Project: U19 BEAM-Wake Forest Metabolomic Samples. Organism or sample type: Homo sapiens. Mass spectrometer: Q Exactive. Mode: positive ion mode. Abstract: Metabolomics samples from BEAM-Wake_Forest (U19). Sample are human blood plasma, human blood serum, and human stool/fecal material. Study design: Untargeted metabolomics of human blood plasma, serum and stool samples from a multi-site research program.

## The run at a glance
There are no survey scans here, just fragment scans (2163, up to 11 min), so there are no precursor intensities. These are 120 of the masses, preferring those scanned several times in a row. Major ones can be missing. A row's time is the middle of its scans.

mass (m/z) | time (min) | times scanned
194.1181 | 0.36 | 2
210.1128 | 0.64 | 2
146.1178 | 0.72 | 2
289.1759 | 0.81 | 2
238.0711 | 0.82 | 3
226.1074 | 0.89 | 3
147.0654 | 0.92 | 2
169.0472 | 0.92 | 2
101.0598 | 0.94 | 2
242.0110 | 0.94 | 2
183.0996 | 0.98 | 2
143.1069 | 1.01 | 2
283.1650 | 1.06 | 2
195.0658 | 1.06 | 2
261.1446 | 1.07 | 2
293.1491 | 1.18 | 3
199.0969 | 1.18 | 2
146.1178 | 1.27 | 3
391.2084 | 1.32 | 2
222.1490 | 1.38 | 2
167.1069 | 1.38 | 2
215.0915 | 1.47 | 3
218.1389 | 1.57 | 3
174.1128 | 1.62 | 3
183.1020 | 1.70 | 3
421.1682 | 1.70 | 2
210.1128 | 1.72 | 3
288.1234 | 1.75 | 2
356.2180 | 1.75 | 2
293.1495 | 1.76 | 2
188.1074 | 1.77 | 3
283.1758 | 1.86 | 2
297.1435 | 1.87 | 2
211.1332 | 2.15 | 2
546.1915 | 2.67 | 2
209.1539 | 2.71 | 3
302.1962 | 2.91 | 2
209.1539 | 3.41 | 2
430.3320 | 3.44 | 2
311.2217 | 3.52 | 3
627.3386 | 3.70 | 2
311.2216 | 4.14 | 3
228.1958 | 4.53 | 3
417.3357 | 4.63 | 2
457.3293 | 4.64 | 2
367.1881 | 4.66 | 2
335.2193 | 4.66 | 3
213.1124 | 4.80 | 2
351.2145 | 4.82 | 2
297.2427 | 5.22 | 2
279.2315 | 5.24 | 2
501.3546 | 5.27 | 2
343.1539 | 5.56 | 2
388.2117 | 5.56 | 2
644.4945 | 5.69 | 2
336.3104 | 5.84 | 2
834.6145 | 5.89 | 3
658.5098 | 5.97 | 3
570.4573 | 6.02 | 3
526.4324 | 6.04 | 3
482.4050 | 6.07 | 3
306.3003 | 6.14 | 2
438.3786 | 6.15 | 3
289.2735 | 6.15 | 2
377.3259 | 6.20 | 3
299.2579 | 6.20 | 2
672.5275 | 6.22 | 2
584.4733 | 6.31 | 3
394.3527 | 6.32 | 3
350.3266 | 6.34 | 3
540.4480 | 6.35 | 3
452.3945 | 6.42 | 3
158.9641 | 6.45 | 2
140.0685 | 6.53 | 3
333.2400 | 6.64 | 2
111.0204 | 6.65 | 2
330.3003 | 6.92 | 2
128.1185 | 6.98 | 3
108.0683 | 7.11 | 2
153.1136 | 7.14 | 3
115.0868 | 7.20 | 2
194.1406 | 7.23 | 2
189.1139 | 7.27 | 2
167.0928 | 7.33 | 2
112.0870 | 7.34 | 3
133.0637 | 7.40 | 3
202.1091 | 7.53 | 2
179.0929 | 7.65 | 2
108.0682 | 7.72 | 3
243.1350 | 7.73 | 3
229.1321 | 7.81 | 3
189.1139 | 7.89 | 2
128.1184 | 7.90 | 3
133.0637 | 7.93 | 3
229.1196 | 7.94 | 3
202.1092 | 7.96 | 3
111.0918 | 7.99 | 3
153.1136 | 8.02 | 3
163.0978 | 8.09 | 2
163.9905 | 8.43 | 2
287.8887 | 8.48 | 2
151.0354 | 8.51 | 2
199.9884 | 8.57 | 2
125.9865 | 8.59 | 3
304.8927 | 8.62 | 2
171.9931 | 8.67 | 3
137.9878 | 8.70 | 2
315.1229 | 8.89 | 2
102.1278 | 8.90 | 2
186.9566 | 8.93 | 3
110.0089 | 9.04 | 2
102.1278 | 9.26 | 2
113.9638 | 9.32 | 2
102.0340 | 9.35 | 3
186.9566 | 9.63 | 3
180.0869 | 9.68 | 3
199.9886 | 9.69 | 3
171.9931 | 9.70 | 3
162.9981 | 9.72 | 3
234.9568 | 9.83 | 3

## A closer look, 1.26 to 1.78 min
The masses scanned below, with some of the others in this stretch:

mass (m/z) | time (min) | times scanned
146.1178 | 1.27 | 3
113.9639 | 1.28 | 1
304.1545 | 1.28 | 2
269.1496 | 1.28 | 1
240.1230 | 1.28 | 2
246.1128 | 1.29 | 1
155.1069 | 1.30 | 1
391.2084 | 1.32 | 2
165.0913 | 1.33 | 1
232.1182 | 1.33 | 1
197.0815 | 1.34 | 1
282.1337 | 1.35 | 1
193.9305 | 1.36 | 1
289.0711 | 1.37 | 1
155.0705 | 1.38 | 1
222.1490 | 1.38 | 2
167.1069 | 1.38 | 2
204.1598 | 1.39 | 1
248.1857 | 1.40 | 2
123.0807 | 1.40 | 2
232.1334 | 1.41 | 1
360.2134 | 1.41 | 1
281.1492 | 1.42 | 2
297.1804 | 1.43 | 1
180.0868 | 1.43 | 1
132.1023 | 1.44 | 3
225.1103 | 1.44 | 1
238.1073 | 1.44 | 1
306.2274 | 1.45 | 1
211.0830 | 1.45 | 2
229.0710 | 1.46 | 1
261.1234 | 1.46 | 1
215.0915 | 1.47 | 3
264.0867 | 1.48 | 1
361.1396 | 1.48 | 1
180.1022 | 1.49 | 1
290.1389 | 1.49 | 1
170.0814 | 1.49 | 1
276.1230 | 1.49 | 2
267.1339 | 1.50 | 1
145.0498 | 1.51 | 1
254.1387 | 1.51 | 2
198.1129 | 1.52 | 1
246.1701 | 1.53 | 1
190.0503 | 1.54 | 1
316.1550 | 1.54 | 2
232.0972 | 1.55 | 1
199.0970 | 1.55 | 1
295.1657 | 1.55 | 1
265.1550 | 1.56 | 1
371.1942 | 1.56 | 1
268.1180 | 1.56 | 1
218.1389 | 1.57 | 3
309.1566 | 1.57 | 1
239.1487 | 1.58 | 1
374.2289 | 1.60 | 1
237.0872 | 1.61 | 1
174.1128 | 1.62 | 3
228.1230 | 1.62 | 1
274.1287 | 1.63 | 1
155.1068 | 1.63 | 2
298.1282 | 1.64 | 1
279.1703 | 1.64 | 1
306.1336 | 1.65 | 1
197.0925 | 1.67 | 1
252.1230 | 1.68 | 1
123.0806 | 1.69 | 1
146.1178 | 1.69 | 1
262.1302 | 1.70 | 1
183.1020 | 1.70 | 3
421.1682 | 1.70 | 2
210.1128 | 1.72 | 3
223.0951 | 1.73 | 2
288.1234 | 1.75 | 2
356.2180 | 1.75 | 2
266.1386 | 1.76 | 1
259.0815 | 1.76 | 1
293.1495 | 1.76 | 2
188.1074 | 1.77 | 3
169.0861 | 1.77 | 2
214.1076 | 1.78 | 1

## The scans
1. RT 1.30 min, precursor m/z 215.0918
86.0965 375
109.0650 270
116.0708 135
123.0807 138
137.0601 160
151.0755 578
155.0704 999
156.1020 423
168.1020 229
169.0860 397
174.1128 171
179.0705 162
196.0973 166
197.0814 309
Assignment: Losses from the precursor: H2O to 197.0814, CH2O2 to 169.0860, C2H4O2 to 155.0704, CH2O2 + H2O to 151.0755. By mass alone: 155.0704 C8H11O3+, 137.0601 C8H9O2+, 123.0807 C8H11O+, 109.0650 C7H9O+.

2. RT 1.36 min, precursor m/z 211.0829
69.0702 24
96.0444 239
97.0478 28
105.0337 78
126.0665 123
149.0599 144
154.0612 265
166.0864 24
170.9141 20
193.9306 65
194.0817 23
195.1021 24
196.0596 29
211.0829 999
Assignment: Likely formula C8H10N4O3 ([M+H]+, ion C8H11N4O3+).
Peak assignments:
  211.0829 C8H11N4O3+ precursor
  196.0596 C7H8N4O3+•
  154.0612 C6H8N3O2+ (C2H3NO lost)
  126.0665 C5H8N3O+ (C3H3NO2 lost)
  96.0444 C5H6NO+
  69.0702 C5H9+
Structure candidates for C8H10N4O3 [M+H]+, most likely first:
  0.41 1,3,7-trimethyluric acid, Cn1c(=O)c2c(nc(O)n2C)n(C)c1=O
  0.12 1,7,9-trimethyl-3H-purine-2,6,8-trione, Cn1c(=O)[nH]c2c(c1=O)n(C)c(=O)n2C
  0.10 1,3,9-trimethyluric acid, Cn1c(=O)c2[nH]c(=O)n(C)c2n(C)c1=O
  0.37 none of these

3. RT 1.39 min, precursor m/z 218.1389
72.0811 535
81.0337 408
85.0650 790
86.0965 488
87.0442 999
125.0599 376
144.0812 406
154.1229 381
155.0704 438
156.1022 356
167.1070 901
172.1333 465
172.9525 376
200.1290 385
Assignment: Composition C10H20NO4+; not identified further.
Peak assignments:
  200.1290 C10H18NO3+ (H2O lost)
  172.1333 C9H18NO2+ (CH2O2 lost)
  156.1022 C8H14NO2+ (C2H6O2 lost)
  155.0704 C8H11O3+
  154.1229 C9H16NO+ (CH2O2 + H2O lost)
  125.0599 C7H9O2+
  87.0442 C4H7O2+
  86.0965 C5H12N+
  85.0650 C5H9O+
  81.0337 C5H5O+
  72.0811 C4H10N+

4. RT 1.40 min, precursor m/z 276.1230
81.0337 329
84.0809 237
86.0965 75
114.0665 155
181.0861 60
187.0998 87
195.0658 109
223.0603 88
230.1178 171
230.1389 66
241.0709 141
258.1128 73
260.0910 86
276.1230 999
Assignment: Composition C15H18NO4+; not identified further.
Peak assignments:
  276.1230 C15H18NO4+ precursor
  258.1128 C15H16NO3+ (H2O lost)
  230.1178 C14H16NO2+ (CH2O2 lost)
  195.0658 C10H11O4+ (C5H7N lost)
  187.0998 C12H13NO+•
  181.0861 C10H13O3+ (C5H5NO lost)
  86.0965 C5H12N+
  84.0809 C5H10N+
  81.0337 C5H5O+
Structure candidates for C15H17NO4 [M+H]+, most likely first:
  0.37 CC=CC=CC(=O)NC(Cc1ccc(O)cc1)C(=O)O
  0.63 none of these

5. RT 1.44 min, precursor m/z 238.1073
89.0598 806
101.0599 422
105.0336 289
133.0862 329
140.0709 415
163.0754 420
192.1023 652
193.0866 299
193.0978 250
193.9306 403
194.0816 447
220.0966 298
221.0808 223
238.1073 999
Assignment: Likely formula C12H15NO4 ([M+H]+, ion C12H16NO4+).
Peak assignments:
  238.1073 C12H16NO4+ precursor
  221.0808 C12H13O4+ (NH3 lost)
  220.0966 C12H14NO3+ (H2O lost)
  194.0816 C10H12NO3+ (C2H4O lost)
  193.0866 C11H13O3+ (CH3NO lost)
  192.1023 C11H14NO2+ (CH2O2 lost)
  163.0754 C10H11O2+ (C2H5NO2 lost)
  140.0709 C7H10NO2+ (C5H6O2 lost)
  133.0862 C6H13O3+
  105.0336 C7H5O+
  101.0599 C5H9O2+
  89.0598 C4H9O2+
Structure candidates for C12H15NO4 [M+H]+, most likely first:
  0.05 COc1cc2c(cc1OC)CC(C(=O)O)NC2
  0.05 CC(C(=O)O)N1C(=O)C2C3CCC(C3)C2C1=O
  0.03 2-(2-hydroxyethyl)-4,7-dimethyl-4,7-epoxyisoindole-1,3-diol, CC12C=CC(C)(O1)c1c2c(O)n(CCO)c1O
  0.03 Salsoline-1-carboxylate, COc1cc2c(cc1O)CCNC2(C)C(=O)O
  0.84 none of these

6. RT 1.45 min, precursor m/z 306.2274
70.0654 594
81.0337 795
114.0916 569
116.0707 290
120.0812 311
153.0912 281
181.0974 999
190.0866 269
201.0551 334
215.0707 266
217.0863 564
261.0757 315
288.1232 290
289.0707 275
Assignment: Best ion formula, uncertain: C15H32NO5+. A better scan would help confirm this.
Peak assignments:
  153.0912 C9H13O2+
  81.0337 C5H5O+

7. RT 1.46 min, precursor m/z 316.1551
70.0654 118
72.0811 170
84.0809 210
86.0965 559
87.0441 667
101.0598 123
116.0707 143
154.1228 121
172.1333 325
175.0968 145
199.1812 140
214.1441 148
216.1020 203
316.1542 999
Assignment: Best ion formula, uncertain: C18H22NO4+.
Peak assignments:
  316.1542 C18H22NO4+ precursor
  216.1020 C13H14NO2+
  175.0968 C8H15O4+
  154.1228 C9H16NO+
  116.0707 C5H10NO2+
  101.0598 C5H9O2+
  87.0441 C4H7O2+
  86.0965 C5H12N+
  84.0809 C5H10N+
  72.0811 C4H10N+
  70.0654 C4H8N+

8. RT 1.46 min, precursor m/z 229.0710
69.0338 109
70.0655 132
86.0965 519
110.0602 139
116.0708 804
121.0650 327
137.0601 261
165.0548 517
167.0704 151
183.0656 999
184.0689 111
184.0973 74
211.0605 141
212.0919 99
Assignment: Losses from the precursor: H2O to 211.0605, CH2O2 to 183.0656, CH2O2 + H2O to 165.0548. By mass alone: 137.0601 C8H9O2+, 121.0650 C8H9O+, 110.0602 C6H8NO+, 70.0655 C4H8N+, 69.0338 C4H5O+.

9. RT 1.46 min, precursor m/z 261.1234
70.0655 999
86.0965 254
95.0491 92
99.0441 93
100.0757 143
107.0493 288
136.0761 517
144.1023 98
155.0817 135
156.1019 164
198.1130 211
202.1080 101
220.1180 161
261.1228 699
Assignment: Composition C14H17N2O3+; not identified further. Likely class: Carboxylic acids and derivatives.
Peak assignments:
  261.1228 C14H17N2O3+ precursor
  156.1019 C8H14NO2+
  155.0817 C7H11N2O2+
  136.0761 C8H10NO+
  107.0493 C7H7O+
  100.0757 C5H10NO+
  99.0441 C5H7O2+
  95.0491 C6H7O+
  86.0965 C5H12N+
  70.0655 C4H8N+

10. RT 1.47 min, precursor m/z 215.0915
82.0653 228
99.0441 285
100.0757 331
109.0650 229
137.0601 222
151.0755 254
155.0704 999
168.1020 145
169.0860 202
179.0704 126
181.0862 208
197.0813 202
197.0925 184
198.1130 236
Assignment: Likely formula C10H14O5 ([M+H]+, ion C10H15O5+).
Peak assignments:
  197.0813 C10H13O4+ (H2O lost)
  179.0704 C10H11O3+ (2 H2O lost)
  169.0860 C9H13O3+ (CH2O2 lost)
  155.0704 C8H11O3+ (C2H4O2 lost)
  151.0755 C9H11O2+ (CH2O2 + H2O lost)
  137.0601 C8H9O2+ (C2H6O3 lost)
  109.0650 C7H9O+
  99.0441 C5H7O2+

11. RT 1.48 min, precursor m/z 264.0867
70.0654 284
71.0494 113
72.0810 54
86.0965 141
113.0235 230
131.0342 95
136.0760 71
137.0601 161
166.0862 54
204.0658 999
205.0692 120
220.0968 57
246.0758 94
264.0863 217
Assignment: Likely formula C13H13NO5 ([M+H]+, ion C13H14NO5+).
Peak assignments:
  264.0863 C13H14NO5+ precursor
  246.0758 C13H12NO4+ (H2O lost)
  220.0968 C12H14NO3+ (CO2 lost)
  204.0658 C11H10NO3+ (C2H4O2 lost)
  166.0862 C9H12NO2+ (C4H2O3 lost)
  137.0601 C8H9O2+
  136.0760 C8H10NO+
  131.0342 C5H7O4+
  113.0235 C5H5O3+
  71.0494 C4H7O+
  70.0654 C4H8N+

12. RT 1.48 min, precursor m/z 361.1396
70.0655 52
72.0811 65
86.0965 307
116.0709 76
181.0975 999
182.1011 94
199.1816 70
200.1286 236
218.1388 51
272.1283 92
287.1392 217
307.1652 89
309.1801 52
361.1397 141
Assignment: Likely formula C18H20N2O6 ([M+H]+, ion C18H21N2O6+).
Peak assignments:
  361.1397 C18H21N2O6+ precursor
  287.1392 C16H19N2O3+ (C2H2O3 lost)
  272.1283 C16H18NO3+ (C2H3NO3 lost)
  181.0975 C9H13N2O2+
  116.0709 C5H10NO2+
  86.0965 C5H12N+
  72.0811 C4H10N+
  70.0655 C4H8N+

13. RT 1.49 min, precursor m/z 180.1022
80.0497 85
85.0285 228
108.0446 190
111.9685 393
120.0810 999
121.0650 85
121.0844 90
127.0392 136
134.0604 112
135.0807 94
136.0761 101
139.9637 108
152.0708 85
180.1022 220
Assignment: Likely Methyl l-phenylalaninate, COC(=O)C(N)Cc1ccccc1 (C10H13NO2, [M+H]+). Likely class: Carboxylic acids and derivatives.
Peak assignments:
  180.1022 C10H14NO2+ precursor
  152.0708 C8H10NO2+ (C2H4 lost)
  136.0761 C8H10NO+ (C2H4O lost)
  135.0807 C9H11O+ (CH3NO lost)
  134.0604 C8H8NO+ (C2H6O lost)
  121.0650 C8H9O+ (C2H5NO lost)
  120.0810 C8H10N+ phenylalanine immonium
  108.0446 C6H6NO+ (C4H8O lost)
  85.0285 C4H5O2+ (C6H9N lost)
  80.0497 C5H6N+
Structure candidates for C10H13NO2 [M+H]+, most likely first:
  0.87 Methyl l-phenylalaninate, COC(=O)C(N)Cc1ccccc1
  0.13 none of these

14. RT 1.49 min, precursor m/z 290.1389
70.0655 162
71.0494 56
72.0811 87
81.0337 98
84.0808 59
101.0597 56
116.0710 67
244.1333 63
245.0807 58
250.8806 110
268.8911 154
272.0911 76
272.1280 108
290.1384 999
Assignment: Composition C16H20NO4+; not identified further. A better scan would help confirm this.
Peak assignments:
  290.1384 C16H20NO4+ precursor
  272.1280 C16H18NO3+ (H2O lost)
  245.0807 C14H13O4+ (C2H7N lost)
  244.1333 C15H18NO2+ (CH2O2 lost)
  116.0710 C5H10NO2+
  101.0597 C5H9O2+
  84.0808 C5H10N+
  81.0337 C5H5O+
  72.0811 C4H10N+
  71.0494 C4H7O+
  70.0655 C4H8N+

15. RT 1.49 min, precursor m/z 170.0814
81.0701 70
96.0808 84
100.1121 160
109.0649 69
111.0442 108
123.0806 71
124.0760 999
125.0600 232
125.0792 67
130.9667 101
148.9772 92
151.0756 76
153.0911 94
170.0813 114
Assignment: Composition C8H12NO3+; not identified further.
Peak assignments:
  170.0813 C8H12NO3+ precursor
  125.0600 C7H9O2+ (CH3NO lost)
  124.0760 C7H10NO+ (CH2O2 lost)
  111.0442 C6H7O2+ (C2H5NO lost)
  109.0649 C7H9O+ (CH3NO2 lost)
  96.0808 C6H10N+ (C2H2O3 lost)
  81.0701 C6H9+ (C2H3NO3 lost)

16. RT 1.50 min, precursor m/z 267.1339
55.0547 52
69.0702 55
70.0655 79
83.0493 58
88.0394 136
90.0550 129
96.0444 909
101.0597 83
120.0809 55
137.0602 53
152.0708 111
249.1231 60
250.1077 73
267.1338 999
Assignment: Composition C13H19N2O4+; not identified further. Likely class: Carboxylic acids and derivatives.
Peak assignments:
  267.1338 C13H19N2O4+ precursor
  250.1077 C13H16NO4+ (NH3 lost)
  249.1231 C13H17N2O3+ (H2O lost)
  152.0708 C8H10NO2+
  137.0602 C8H9O2+
  120.0809 C8H10N+
  101.0597 C5H9O2+
  96.0444 C5H6NO+
  90.0550 C3H8NO2+
  88.0394 C3H6NO2+
  83.0493 C5H7O+
  70.0655 C4H8N+
  69.0702 C5H9+
  55.0547 C4H7+

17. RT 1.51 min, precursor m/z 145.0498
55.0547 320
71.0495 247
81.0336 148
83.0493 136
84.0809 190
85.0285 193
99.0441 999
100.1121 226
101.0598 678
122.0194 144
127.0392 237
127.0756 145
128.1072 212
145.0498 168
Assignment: Losses from the precursor: H2O to 127.0392, CO2 to 101.0598, CH2O2 to 99.0441, C2H2O3 to 71.0495. By mass alone: 127.0392 C6H7O3+, 101.0598 C5H9O2+, 99.0441 C5H7O2+, 85.0285 C4H5O2+, 83.0493 C5H7O+, 81.0336 C5H5O+, 71.0495 C4H7O+, 55.0547 C4H7+.

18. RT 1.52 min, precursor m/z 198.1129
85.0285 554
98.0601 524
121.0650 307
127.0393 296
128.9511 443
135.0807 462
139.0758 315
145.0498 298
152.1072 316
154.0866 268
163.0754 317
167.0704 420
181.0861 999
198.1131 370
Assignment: The ion is best explained as C10H16NO3+.
Peak assignments:
  198.1131 C10H16NO3+ precursor
  181.0861 C10H13O3+ (NH3 lost)
  167.0704 C9H11O3+ (CH5N lost)
  163.0754 C10H11O2+ (H2O + NH3 lost)
  154.0866 C8H12NO2+ (C2H4O lost)
  152.1072 C9H14NO+ (CH2O2 lost)
  139.0758 C8H11O2+ (C2H5NO lost)
  135.0807 C9H11O+ (CH5NO2 lost)
  127.0393 C6H7O3+ (C4H9N lost)
  121.0650 C8H9O+ (C2H7NO2 lost)
  98.0601 C5H8NO+
  85.0285 C4H5O2+

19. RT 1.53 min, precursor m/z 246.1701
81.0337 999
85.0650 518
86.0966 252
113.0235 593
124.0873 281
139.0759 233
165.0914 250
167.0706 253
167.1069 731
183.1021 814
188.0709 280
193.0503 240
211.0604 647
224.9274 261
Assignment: Composition C12H24NO4+; not identified further.
Peak assignments:
  183.1021 C10H15O3+
  167.1069 C10H15O2+
  165.0914 C10H13O2+
  113.0235 C5H5O3+
  85.0650 C5H9O+
  81.0337 C5H5O+

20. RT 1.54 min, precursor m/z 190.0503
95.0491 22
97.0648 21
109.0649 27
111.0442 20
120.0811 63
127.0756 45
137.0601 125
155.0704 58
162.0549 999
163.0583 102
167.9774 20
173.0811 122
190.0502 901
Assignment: Tentatively Kynurenic acid, O=C(O)c1cc(=O)c2ccccc2[nH]1 (C10H7NO3, [M+H]+).
Peak assignments:
  190.0502 C10H8NO3+ precursor
  162.0549 C9H8NO2+ (CO lost)
Structure candidates for C10H7NO3 [M+H]+, most likely first:
  0.62 Kynurenic acid, O=C(O)c1cc(=O)c2ccccc2[nH]1
  0.06 8-hydroxy-2-quinolinecarboxylic acid, O=C(O)c1ccc2cccc(O)c2n1
  0.32 none of these

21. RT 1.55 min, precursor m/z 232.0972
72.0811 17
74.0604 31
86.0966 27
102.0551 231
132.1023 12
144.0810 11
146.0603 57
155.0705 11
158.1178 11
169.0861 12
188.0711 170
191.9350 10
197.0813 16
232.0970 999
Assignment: Composition C13H14NO3+; not identified further.
Peak assignments:
  232.0970 C13H14NO3+ precursor
  188.0711 C11H10NO2+ (C2H4O lost)
  155.0705 C8H11O3+ (C5H3N lost)
  146.0603 C9H8NO+ (C4H6O2 lost)
  144.0810 C10H10N+ (C3H4O3 lost)
  102.0551 C4H8NO2+
  74.0604 C3H8NO+

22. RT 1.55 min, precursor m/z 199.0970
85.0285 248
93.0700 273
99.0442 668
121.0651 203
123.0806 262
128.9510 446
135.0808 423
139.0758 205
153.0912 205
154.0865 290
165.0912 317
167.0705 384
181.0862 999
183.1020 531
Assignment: Likely formula C10H14O4 ([M+H]+, ion C10H15O4+).
Peak assignments:
  181.0862 C10H13O3+ (H2O lost)
  167.0705 C9H11O3+ (CH4O lost)
  153.0912 C9H13O2+ (CH2O2 lost)
  139.0758 C8H11O2+ (C2H4O2 lost)
  135.0808 C9H11O+ (CH2O2 + H2O lost)
  123.0806 C8H11O+ (C2H4O3 lost)
  121.0651 C8H9O+ (C2H6O3 lost)
  99.0442 C5H7O2+
  93.0700 C7H9+
  85.0285 C4H5O2+

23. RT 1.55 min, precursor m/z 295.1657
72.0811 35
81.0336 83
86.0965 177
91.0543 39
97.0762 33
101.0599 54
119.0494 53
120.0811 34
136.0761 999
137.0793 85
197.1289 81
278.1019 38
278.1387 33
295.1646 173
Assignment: Level 3: C15H22N2O4 | [M+H]+ | H-Tyr-Leu-OH or isomer | CC(C)CC(NC(=O)C(N)Cc1ccc(O)cc1)C(=O)O The isomer H-Tyr-Ile-OH (CCC(C)C(NC(=O)C(N)Cc1ccc(O)cc1)C(=O)O) fits about as well.
Peak assignments:
  295.1646 C15H23N2O4+ precursor
  278.1387 C15H20NO4+ (NH3 lost)
  136.0761 C8H10NO+
  120.0811 C8H10N+
  119.0494 C8H7O+
  91.0543 C7H7+
  86.0965 C5H12N+
  72.0811 C4H10N+

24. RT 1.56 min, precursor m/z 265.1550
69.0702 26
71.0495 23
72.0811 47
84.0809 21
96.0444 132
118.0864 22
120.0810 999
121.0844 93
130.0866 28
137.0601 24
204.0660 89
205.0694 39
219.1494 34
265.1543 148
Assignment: C14H20N2O3, [M+H]+: Phenylalanylvaline or an isomer (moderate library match). CC(C)C(NC(=O)C(N)Cc1ccccc1)C(=O)O. Compound class: Carboxylic acids and derivatives.
Peak assignments:
  265.1543 C14H21N2O3+ precursor
  219.1494 C13H19N2O+ (CH2O2 lost)
  120.0810 C8H10N+
  118.0864 C5H12NO2+
  72.0811 C4H10N+

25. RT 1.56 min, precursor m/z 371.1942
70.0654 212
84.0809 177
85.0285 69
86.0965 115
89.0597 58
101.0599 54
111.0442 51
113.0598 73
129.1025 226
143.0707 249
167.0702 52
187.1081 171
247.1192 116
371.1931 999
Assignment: By mass alone: 143.0707 C7H11O3+, 129.1025 C6H13N2O+, 113.0598 C6H9O2+, 111.0442 C6H7O2+, 101.0599 C5H9O2+, 89.0597 C4H9O2+, 86.0965 C5H12N+, 85.0285 C4H5O2+, 84.0809 C5H10N+, 70.0654 C4H8N+. Commonly read as 89.0597 (polyethylene glycol unit), 86.0965 (leucine or isoleucine immonium), 84.0809 (lysine or pipecolate immonium), though other structures fit.

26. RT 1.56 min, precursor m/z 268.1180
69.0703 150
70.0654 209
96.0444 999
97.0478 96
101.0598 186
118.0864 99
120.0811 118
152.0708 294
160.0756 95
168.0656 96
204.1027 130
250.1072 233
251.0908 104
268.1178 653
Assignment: Composition C13H18NO5+; not identified further.
Peak assignments:
  268.1178 C13H18NO5+ precursor
  251.0908 C13H15O5+ (NH3 lost)
  250.1072 C13H16NO4+ (H2O lost)
  204.1027 C12H14NO2+ (CH2O2 + H2O lost)
  168.0656 C8H10NO3+
  160.0756 C10H10NO+
  152.0708 C8H10NO2+
  120.0811 C8H10N+
  118.0864 C5H12NO2+
  101.0598 C5H9O2+
  96.0444 C5H6NO+
  70.0654 C4H8N+
  69.0703 C5H9+

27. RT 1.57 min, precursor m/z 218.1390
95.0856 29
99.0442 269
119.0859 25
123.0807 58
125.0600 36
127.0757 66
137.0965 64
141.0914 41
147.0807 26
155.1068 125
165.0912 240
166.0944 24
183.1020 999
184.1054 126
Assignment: Likely formula C10H16O4 ([M+NH4]+, ion C10H20NO4+).
Peak assignments:
  183.1020 C10H15O3+ (H2O + NH3 lost)
  165.0912 C10H13O2+ (2 H2O + NH3 lost)
  155.1068 C9H15O2+ (CH5NO2 lost)
  141.0914 C8H13O2+ (C2H7NO2 lost)
  137.0965 C9H13O+
  127.0757 C7H11O2+ (C3H9NO2 lost)
  123.0807 C8H11O+
  99.0442 C5H7O2+
Structure candidates for C10H16O4 [M+NH4]+, most likely first:
  0.18 6,9-dioxo-decanoic acid, CC(=O)CCC(=O)CCCCC(=O)O
  0.82 none of these

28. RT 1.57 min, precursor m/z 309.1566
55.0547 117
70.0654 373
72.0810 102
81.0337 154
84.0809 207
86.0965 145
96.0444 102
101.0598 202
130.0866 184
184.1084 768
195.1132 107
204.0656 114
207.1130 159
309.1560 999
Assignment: Best ion formula, uncertain: C14H21N4O4+.
Peak assignments:
  309.1560 C14H21N4O4+ precursor
  207.1130 C11H15N2O2+
  204.0656 C11H10NO3+
  195.1132 C10H15N2O2+
  184.1084 C8H14N3O2+
  130.0866 C6H12NO2+
  101.0598 C5H9O2+
  96.0444 C5H6NO+
  86.0965 C5H12N+
  84.0809 C5H10N+
  81.0337 C5H5O+
  72.0810 C4H10N+
  70.0654 C4H8N+
  55.0547 C4H7+

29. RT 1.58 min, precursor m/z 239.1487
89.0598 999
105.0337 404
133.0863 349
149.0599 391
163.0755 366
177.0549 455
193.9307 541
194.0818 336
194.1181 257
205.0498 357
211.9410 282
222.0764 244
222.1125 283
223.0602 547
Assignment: By mass alone: 133.0863 C6H13O3+, 89.0598 C4H9O2+. Commonly read as 133.0863 (polyethylene glycol unit), 89.0598 (polyethylene glycol unit), though other structures fit.

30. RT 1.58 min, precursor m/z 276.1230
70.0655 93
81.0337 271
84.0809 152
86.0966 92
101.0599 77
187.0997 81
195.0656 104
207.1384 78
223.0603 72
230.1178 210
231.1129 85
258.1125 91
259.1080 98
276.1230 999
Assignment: Composition C15H18NO4+; not identified further.
Peak assignments:
  276.1230 C15H18NO4+ precursor
  258.1125 C15H16NO3+ (H2O lost)
  230.1178 C14H16NO2+ (CH2O2 lost)
  195.0656 C10H11O4+ (C5H7N lost)
  187.0997 C12H13NO+•
  101.0599 C5H9O2+
  86.0966 C5H12N+
  84.0809 C5H10N+
  81.0337 C5H5O+
  70.0655 C4H8N+
Structure candidates for C15H17NO4 [M+H]+, most likely first:
  0.07 O=C(O)C(Cc1ccccc1)NCc1ccc(CO)o1
  0.04 CC=CC=CC(=O)NC(Cc1ccc(O)cc1)C(=O)O
  0.89 none of these

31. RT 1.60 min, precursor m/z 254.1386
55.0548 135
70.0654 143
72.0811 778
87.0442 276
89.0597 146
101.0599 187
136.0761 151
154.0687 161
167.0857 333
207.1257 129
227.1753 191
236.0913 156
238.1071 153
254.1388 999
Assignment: Best ion formula, uncertain: C13H20NO4+.
Peak assignments:
  254.1388 C13H20NO4+ precursor
  238.1071 C12H16NO4+ (CH4 lost)
  207.1257 C12H17NO2+•
  136.0761 C8H10NO+
  101.0599 C5H9O2+
  89.0597 C4H9O2+
  87.0442 C4H7O2+
  72.0811 C4H10N+
  70.0654 C4H8N+
  55.0548 C4H7+

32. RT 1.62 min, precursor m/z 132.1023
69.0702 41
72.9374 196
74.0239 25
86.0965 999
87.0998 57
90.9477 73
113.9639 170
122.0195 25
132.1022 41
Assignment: Likely formula C6H13NO2 ([M+H]+, ion C6H14NO2+). Likely class: Carboxylic acids and derivatives.
Peak assignments:
  132.1022 C6H14NO2+ precursor
  86.0965 C5H12N+ (CH2O2 lost)
  69.0702 C5H9+ (CH5NO2 lost)
Structure candidates for C6H13NO2 [M+H]+, most likely first:
  0.23 Leucine, CC(C)CC(N)C(=O)O
  0.12 Isoleucine, CCC(C)C(N)C(=O)O
  0.05 Norleucine, CCCCC(N)C(=O)O
  0.60 none of these

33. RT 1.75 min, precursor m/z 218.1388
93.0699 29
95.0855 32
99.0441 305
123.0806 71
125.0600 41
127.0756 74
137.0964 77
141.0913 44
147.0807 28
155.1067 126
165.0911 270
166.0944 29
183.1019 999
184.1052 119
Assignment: Likely formula C10H16O4 ([M+NH4]+, ion C10H20NO4+).
Peak assignments:
  183.1019 C10H15O3+ (H2O + NH3 lost)
  165.0911 C10H13O2+ (2 H2O + NH3 lost)
  155.1067 C9H15O2+ (CH5NO2 lost)
  141.0913 C8H13O2+ (C2H7NO2 lost)
  137.0964 C9H13O+
  127.0756 C7H11O2+ (C3H9NO2 lost)
  125.0600 C7H9O2+
  123.0806 C8H11O+
  99.0441 C5H7O2+
Structure candidates for C10H16O4 [M+NH4]+, most likely first:
  0.18 6,9-dioxo-decanoic acid, CC(=O)CCC(=O)CCCCC(=O)O
  0.82 none of these

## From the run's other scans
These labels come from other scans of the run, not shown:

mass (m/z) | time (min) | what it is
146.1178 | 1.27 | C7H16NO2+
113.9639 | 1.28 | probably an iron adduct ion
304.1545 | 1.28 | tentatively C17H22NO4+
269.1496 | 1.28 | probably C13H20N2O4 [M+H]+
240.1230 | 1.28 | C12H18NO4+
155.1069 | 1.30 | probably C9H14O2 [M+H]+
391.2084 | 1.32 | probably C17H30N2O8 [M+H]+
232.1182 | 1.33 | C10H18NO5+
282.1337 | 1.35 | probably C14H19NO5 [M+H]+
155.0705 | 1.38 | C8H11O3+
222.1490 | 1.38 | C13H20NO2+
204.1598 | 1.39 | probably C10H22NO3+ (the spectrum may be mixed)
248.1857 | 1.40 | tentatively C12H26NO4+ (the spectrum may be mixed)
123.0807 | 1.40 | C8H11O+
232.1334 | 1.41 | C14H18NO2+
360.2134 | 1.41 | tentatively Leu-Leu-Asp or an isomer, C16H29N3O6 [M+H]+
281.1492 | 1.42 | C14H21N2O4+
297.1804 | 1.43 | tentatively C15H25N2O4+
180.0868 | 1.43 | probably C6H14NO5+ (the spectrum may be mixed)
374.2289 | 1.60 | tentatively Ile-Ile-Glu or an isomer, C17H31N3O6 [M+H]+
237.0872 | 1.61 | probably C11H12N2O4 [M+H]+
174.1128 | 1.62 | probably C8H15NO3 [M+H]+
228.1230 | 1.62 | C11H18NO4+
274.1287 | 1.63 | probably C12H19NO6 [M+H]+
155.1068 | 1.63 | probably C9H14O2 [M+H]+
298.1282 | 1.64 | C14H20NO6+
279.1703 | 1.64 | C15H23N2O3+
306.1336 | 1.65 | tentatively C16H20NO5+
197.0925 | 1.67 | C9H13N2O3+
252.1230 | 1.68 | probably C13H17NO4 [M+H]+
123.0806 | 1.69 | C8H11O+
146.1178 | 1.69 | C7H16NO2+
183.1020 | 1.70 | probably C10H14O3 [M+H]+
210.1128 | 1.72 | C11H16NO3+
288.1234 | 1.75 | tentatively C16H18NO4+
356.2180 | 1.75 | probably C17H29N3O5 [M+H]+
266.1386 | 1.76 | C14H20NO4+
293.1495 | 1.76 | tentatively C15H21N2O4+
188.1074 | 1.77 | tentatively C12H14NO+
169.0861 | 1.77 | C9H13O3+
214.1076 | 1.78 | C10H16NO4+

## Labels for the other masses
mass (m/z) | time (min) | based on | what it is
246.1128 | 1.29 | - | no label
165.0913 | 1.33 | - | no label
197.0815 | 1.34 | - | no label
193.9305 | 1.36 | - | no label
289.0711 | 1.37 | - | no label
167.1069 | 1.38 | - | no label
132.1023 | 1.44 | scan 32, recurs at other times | probably C6H13NO2 [M+H]+ (perhaps background, or a peak's tail)
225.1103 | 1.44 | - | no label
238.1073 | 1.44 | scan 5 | probably C12H15NO4 [M+H]+
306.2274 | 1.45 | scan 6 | tentatively C15H32NO5+
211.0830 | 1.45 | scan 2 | probably C8H10N4O3 [M+H]+
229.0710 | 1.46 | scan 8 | no label
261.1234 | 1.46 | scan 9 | C14H17N2O3+
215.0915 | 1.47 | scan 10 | probably C10H14O5 [M+H]+
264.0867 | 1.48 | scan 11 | probably C13H13NO5 [M+H]+
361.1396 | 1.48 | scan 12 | probably C18H20N2O6 [M+H]+
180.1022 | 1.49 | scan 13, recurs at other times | likely Methyl l-phenylalaninate, C10H13NO2 [M+H]+ (perhaps background, or a peak's tail)
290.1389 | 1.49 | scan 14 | probably C16H20NO4+
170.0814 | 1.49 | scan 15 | C8H12NO3+
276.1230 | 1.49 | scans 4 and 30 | C15H18NO4+
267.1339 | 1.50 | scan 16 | C13H19N2O4+
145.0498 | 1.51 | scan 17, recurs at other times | no label (perhaps background, or a peak's tail)
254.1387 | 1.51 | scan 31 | tentatively C13H20NO4+
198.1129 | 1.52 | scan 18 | C10H16NO3+
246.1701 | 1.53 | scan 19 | C12H24NO4+
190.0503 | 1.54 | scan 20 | tentatively Kynurenic acid, C10H7NO3 [M+H]+
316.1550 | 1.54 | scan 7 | tentatively C18H22NO4+
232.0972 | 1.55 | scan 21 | C13H14NO3+
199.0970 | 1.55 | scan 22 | probably C10H14O4 [M+H]+
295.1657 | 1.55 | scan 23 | tentatively H-Tyr-Leu-OH or an isomer, C15H22N2O4 [M+H]+
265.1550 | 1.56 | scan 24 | tentatively Phenylalanylvaline or an isomer, C14H20N2O3 [M+H]+
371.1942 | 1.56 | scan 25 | no label
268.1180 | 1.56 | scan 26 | C13H18NO5+
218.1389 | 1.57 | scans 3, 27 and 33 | probably C10H16O4 [M+NH4]+
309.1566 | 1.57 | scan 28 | tentatively C14H21N4O4+
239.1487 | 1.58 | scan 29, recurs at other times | no label (perhaps background, or a peak's tail)
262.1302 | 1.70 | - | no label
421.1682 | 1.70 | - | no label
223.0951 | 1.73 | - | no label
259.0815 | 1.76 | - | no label